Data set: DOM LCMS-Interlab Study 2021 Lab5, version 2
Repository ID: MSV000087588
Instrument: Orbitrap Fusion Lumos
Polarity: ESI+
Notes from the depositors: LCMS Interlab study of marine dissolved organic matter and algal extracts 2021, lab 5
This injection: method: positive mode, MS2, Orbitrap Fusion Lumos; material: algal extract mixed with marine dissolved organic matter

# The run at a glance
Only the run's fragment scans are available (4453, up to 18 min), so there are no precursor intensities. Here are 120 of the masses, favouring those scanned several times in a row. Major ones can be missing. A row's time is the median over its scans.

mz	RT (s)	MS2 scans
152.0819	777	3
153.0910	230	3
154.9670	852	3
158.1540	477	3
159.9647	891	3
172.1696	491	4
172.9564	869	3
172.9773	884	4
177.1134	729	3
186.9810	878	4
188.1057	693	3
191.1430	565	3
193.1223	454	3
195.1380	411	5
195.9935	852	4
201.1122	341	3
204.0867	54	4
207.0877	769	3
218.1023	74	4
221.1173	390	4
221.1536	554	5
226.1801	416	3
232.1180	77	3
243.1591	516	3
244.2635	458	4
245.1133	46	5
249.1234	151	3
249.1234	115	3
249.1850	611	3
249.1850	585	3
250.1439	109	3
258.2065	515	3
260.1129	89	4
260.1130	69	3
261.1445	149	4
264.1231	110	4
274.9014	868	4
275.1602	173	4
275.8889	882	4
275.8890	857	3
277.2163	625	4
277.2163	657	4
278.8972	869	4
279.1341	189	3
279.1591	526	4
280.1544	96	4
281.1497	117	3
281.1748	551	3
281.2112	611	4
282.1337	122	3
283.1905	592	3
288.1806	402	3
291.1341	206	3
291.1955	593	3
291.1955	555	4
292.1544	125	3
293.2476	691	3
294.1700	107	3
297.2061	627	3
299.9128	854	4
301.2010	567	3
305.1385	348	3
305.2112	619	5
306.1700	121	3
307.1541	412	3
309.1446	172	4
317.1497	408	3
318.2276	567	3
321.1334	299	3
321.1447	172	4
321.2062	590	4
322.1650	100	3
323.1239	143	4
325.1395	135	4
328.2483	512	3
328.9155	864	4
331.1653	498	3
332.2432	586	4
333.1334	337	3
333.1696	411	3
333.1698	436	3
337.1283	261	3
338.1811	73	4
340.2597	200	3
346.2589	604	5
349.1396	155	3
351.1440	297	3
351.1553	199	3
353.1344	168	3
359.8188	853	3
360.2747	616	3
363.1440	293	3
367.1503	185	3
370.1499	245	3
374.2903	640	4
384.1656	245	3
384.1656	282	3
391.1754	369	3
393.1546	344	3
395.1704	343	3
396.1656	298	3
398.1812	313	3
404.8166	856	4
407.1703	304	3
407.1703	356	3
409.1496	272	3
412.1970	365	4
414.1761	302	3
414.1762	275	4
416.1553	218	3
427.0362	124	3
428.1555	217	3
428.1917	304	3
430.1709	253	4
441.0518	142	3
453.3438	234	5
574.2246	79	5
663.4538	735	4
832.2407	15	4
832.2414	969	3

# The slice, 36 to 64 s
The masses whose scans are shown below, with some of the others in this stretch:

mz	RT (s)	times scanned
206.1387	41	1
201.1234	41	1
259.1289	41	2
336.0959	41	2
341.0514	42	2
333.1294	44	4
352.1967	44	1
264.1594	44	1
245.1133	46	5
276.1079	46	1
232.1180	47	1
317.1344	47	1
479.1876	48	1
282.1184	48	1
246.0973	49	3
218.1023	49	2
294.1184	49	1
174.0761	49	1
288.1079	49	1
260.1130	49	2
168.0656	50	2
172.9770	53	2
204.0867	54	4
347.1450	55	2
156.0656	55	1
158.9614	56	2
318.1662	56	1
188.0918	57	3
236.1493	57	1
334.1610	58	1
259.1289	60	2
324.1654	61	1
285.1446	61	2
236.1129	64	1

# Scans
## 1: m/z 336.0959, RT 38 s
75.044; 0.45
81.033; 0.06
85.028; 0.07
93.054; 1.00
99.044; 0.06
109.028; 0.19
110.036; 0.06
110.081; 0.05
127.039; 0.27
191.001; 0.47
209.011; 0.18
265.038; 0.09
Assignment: Assigned ions: 191.001 C6H7O5S+, 93.054 C3H9O3+. [M+NH4]+ of C9H18O10S; a weak lead is O=S(=O)(O)CC1OC(OCC(O)CO)C(O)C(O)C1O or something close to it. Likely class: Glycerolipids.

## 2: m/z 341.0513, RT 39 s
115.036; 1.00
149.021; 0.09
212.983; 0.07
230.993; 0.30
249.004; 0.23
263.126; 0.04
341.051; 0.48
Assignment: Appears at about the same time as scan 1, and together they fit one molecule, C9H18O10S, as [M+NH4]+ there and [M+Na]+ here. Peaks explained: 249.004 C6H10NaO7S+, 115.036 C3H8NaO3+. [M+Na]+ of C9H18O10S; probably O=S(=O)(O)CC1OC(OCC(O)CO)C(O)C(O)C1O or a near isomer. Likely class: Glycerolipids.

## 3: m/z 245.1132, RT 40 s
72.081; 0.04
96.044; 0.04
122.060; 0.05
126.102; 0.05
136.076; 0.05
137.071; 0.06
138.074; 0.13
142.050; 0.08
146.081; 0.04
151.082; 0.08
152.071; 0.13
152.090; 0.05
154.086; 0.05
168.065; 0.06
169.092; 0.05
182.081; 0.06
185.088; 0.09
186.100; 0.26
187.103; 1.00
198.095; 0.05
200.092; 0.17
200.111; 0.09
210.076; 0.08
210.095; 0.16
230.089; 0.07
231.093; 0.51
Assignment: Precursor loses CH3NO to 200.092. Ion formula C10H17N2O5+; adduct and structure open. A better scan would help confirm this. Much of the strong signal is not assigned to this ion.

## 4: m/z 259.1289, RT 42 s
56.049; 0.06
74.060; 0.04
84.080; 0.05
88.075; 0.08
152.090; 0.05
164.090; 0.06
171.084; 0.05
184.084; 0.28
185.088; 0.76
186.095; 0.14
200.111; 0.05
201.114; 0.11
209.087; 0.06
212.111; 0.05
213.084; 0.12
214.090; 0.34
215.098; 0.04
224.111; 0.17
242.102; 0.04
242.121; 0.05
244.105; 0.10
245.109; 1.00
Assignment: Ion formula C11H19N2O5+; adduct and structure open. A better scan would help confirm this. Much of the strong signal is not assigned to this ion.

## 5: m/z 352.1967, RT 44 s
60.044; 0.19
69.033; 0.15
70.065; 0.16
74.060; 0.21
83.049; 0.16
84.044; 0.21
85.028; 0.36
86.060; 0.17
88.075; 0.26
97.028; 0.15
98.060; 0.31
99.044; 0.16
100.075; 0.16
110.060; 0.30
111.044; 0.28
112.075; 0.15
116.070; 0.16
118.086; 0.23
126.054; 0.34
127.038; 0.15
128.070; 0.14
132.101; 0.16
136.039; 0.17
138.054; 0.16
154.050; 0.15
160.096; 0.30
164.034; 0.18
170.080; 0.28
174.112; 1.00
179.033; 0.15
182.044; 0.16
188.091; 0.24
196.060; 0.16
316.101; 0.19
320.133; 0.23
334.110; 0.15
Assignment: Ion formula probably C15H30NO8+.

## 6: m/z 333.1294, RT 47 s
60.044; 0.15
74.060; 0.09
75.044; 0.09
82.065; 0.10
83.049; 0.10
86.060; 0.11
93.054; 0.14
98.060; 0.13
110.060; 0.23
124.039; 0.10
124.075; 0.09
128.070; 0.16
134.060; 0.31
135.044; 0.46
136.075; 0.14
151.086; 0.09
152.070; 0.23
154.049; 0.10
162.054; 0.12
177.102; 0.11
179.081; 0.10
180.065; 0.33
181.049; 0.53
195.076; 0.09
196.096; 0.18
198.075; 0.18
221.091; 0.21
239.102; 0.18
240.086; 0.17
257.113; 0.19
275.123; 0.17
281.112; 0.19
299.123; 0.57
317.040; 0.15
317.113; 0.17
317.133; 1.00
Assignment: Ion formula C13H21N2O8+; adduct and structure open.

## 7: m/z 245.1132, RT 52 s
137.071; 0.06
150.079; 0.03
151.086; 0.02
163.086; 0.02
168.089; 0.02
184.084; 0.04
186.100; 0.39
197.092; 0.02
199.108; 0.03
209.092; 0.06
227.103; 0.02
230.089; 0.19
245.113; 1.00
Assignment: Precursor loses 2 H2O to 209.092. Likely Palythine, COC1=C(NCC(=O)O)CC(O)(CO)CC1=N (C10H16N2O5, [M+H]+). Likely class: Carboxylic acids and derivatives.
Structure candidates for C10H16N2O5 [M+H]+, most likely first: Palythine, COC1=C(NCC(=O)O)CC(O)(CO)CC1=N: 0.79 | other: 0.21

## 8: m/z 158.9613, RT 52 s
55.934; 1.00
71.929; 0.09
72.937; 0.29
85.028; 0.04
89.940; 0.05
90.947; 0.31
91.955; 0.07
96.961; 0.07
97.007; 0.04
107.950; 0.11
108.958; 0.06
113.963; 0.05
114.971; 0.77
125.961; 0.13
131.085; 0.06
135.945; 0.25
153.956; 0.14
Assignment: Likely salt cluster ion.

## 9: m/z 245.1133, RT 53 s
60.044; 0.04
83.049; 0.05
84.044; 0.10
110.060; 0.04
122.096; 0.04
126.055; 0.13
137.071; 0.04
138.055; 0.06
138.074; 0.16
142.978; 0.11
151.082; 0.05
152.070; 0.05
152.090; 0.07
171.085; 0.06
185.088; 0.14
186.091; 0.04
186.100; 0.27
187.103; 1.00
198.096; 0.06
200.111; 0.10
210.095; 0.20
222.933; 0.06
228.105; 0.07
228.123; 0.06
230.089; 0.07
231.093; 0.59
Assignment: Ion formula C10H17N2O5+; adduct and structure open. A better scan would help confirm this. Much of the strong signal is not assigned to this ion.

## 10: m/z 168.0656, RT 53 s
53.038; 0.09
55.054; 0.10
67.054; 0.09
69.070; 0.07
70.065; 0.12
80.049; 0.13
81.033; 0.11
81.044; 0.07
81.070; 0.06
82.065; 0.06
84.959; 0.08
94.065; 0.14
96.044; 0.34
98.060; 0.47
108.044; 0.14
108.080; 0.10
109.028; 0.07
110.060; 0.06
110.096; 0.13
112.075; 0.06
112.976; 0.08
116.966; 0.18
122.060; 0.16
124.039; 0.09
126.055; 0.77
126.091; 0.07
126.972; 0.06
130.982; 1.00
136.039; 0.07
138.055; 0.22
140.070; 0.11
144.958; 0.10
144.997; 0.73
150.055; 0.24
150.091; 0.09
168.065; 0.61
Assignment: Precursor loses H2O to 150.055, CH2O to 138.055, C2H2O to 126.055, CH2O2 to 122.060. Ion formula C8H10NO3+; adduct and structure open. Possibly formed in the source.

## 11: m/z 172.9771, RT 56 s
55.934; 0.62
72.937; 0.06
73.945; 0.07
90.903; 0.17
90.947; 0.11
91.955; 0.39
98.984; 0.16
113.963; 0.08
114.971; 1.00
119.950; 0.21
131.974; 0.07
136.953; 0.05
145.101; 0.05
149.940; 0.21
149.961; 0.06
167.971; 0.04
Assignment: Likely inorganic or metal-containing ion.

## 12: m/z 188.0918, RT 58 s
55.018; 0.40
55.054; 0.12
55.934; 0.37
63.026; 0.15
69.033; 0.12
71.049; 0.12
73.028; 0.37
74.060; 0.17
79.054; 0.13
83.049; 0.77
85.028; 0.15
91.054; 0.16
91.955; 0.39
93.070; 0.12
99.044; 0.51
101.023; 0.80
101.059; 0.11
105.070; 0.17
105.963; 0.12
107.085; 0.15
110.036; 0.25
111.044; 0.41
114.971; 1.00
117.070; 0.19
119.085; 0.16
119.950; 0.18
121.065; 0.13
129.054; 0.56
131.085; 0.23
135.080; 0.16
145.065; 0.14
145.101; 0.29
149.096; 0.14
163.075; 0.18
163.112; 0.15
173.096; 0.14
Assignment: Ion formula probably C8H14NO4+.

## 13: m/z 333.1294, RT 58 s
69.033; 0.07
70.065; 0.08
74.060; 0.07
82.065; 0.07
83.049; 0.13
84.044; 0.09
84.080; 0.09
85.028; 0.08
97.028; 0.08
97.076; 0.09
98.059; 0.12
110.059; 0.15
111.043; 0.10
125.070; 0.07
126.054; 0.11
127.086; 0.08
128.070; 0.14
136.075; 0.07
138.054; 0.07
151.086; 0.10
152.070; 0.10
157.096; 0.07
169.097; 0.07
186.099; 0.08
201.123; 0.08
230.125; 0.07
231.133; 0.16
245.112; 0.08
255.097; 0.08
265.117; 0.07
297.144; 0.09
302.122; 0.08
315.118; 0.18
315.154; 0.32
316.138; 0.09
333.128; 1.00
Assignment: Precursor loses H2O to 315.118, C6H8O6 to 157.096. Ion formula probably C13H21N2O8+. A better scan would help confirm this.

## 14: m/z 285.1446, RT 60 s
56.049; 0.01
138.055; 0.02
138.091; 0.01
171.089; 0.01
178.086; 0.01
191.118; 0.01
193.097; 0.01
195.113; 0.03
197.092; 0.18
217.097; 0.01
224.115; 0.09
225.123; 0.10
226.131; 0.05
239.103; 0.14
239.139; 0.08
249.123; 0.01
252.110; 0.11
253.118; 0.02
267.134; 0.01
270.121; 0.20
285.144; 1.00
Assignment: Precursor loses CH4O to 253.118, CH2O2 to 239.139, C2H6O to 239.103, C2H4O2 to 225.123. Likely Palythene, CC=CNC1=C(OC)C(=NCC(=O)O)CC(O)(CO)C1 (C13H20N2O5, [M+H]+). Likely class: Carboxylic acids and derivatives.
Structure candidates for C13H20N2O5 [M+H]+, most likely first: Palythene, CC=CNC1=C(OC)C(=NCC(=O)O)CC(O)(CO)C1: 0.76 | other: 0.24

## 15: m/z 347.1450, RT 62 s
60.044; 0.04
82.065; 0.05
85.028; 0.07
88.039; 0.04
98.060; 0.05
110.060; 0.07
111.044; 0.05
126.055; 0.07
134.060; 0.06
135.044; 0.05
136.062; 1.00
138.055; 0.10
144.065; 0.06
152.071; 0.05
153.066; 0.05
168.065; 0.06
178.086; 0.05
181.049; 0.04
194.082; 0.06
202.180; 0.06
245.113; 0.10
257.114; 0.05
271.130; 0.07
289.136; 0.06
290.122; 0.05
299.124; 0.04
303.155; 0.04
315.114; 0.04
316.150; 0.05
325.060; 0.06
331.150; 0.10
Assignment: Ion formula probably C14H23N2O8+. Another ion of the same compound would help confirm this.

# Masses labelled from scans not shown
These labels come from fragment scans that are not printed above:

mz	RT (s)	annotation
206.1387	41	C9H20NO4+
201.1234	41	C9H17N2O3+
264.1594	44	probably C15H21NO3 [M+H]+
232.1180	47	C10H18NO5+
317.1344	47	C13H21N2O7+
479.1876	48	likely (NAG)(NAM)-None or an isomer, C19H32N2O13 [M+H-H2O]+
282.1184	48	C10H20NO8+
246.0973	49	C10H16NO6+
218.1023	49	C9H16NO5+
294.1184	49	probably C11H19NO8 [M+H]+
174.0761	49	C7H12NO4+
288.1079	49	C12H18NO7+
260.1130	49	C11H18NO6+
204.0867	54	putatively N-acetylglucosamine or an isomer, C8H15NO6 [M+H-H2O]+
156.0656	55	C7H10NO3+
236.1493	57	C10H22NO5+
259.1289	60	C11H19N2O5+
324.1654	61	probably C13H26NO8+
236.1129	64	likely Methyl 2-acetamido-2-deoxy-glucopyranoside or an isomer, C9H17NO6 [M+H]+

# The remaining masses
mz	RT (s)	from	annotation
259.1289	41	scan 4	probably C11H19N2O5+ (the spectrum may be mixed)
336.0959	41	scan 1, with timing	probably [M+NH4]+ of the molecule that gives 341.0514 (likely O=S(=O)(O)CC1OC(OCC(O)CO)C(O)C(O)C1O or an isomer)
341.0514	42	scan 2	likely O=S(=O)(O)CC1OC(OCC(O)CO)C(O)C(O)C1O or an isomer, C9H18O10S [M+Na]+
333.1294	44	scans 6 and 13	C13H21N2O8+
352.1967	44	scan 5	tentatively C15H30NO8+
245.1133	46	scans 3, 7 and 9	likely Palythine, C10H16N2O5 [M+H]+
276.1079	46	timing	probably [M+H-H2O]+ of the molecule that gives 294.1184 (C11H19NO8)
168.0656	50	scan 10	C8H10NO3+
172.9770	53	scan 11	probably an inorganic or metal-containing ion
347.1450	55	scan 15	tentatively C14H23N2O8+
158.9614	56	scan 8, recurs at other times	probably a salt cluster ion (perhaps background, or a peak's tail)
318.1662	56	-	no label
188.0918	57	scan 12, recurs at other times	tentatively C8H14NO4+ (perhaps background, or a peak's tail)
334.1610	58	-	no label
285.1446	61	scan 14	likely Palythene, C13H20N2O5 [M+H]+

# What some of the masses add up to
- At 42 s, 2 masses probably come from one molecule, likely O=S(=O)(O)CC1OC(OCC(O)CO)C(O)C(O)C1O or an isomer (C9H18O10S): 341.0514 [M+Na]+ and 336.0959 [M+NH4]+.
- At 49 s, 2 masses probably come from one molecule, C11H19NO8: 294.1184 [M+H]+ and 276.1079 [M+H-H2O]+.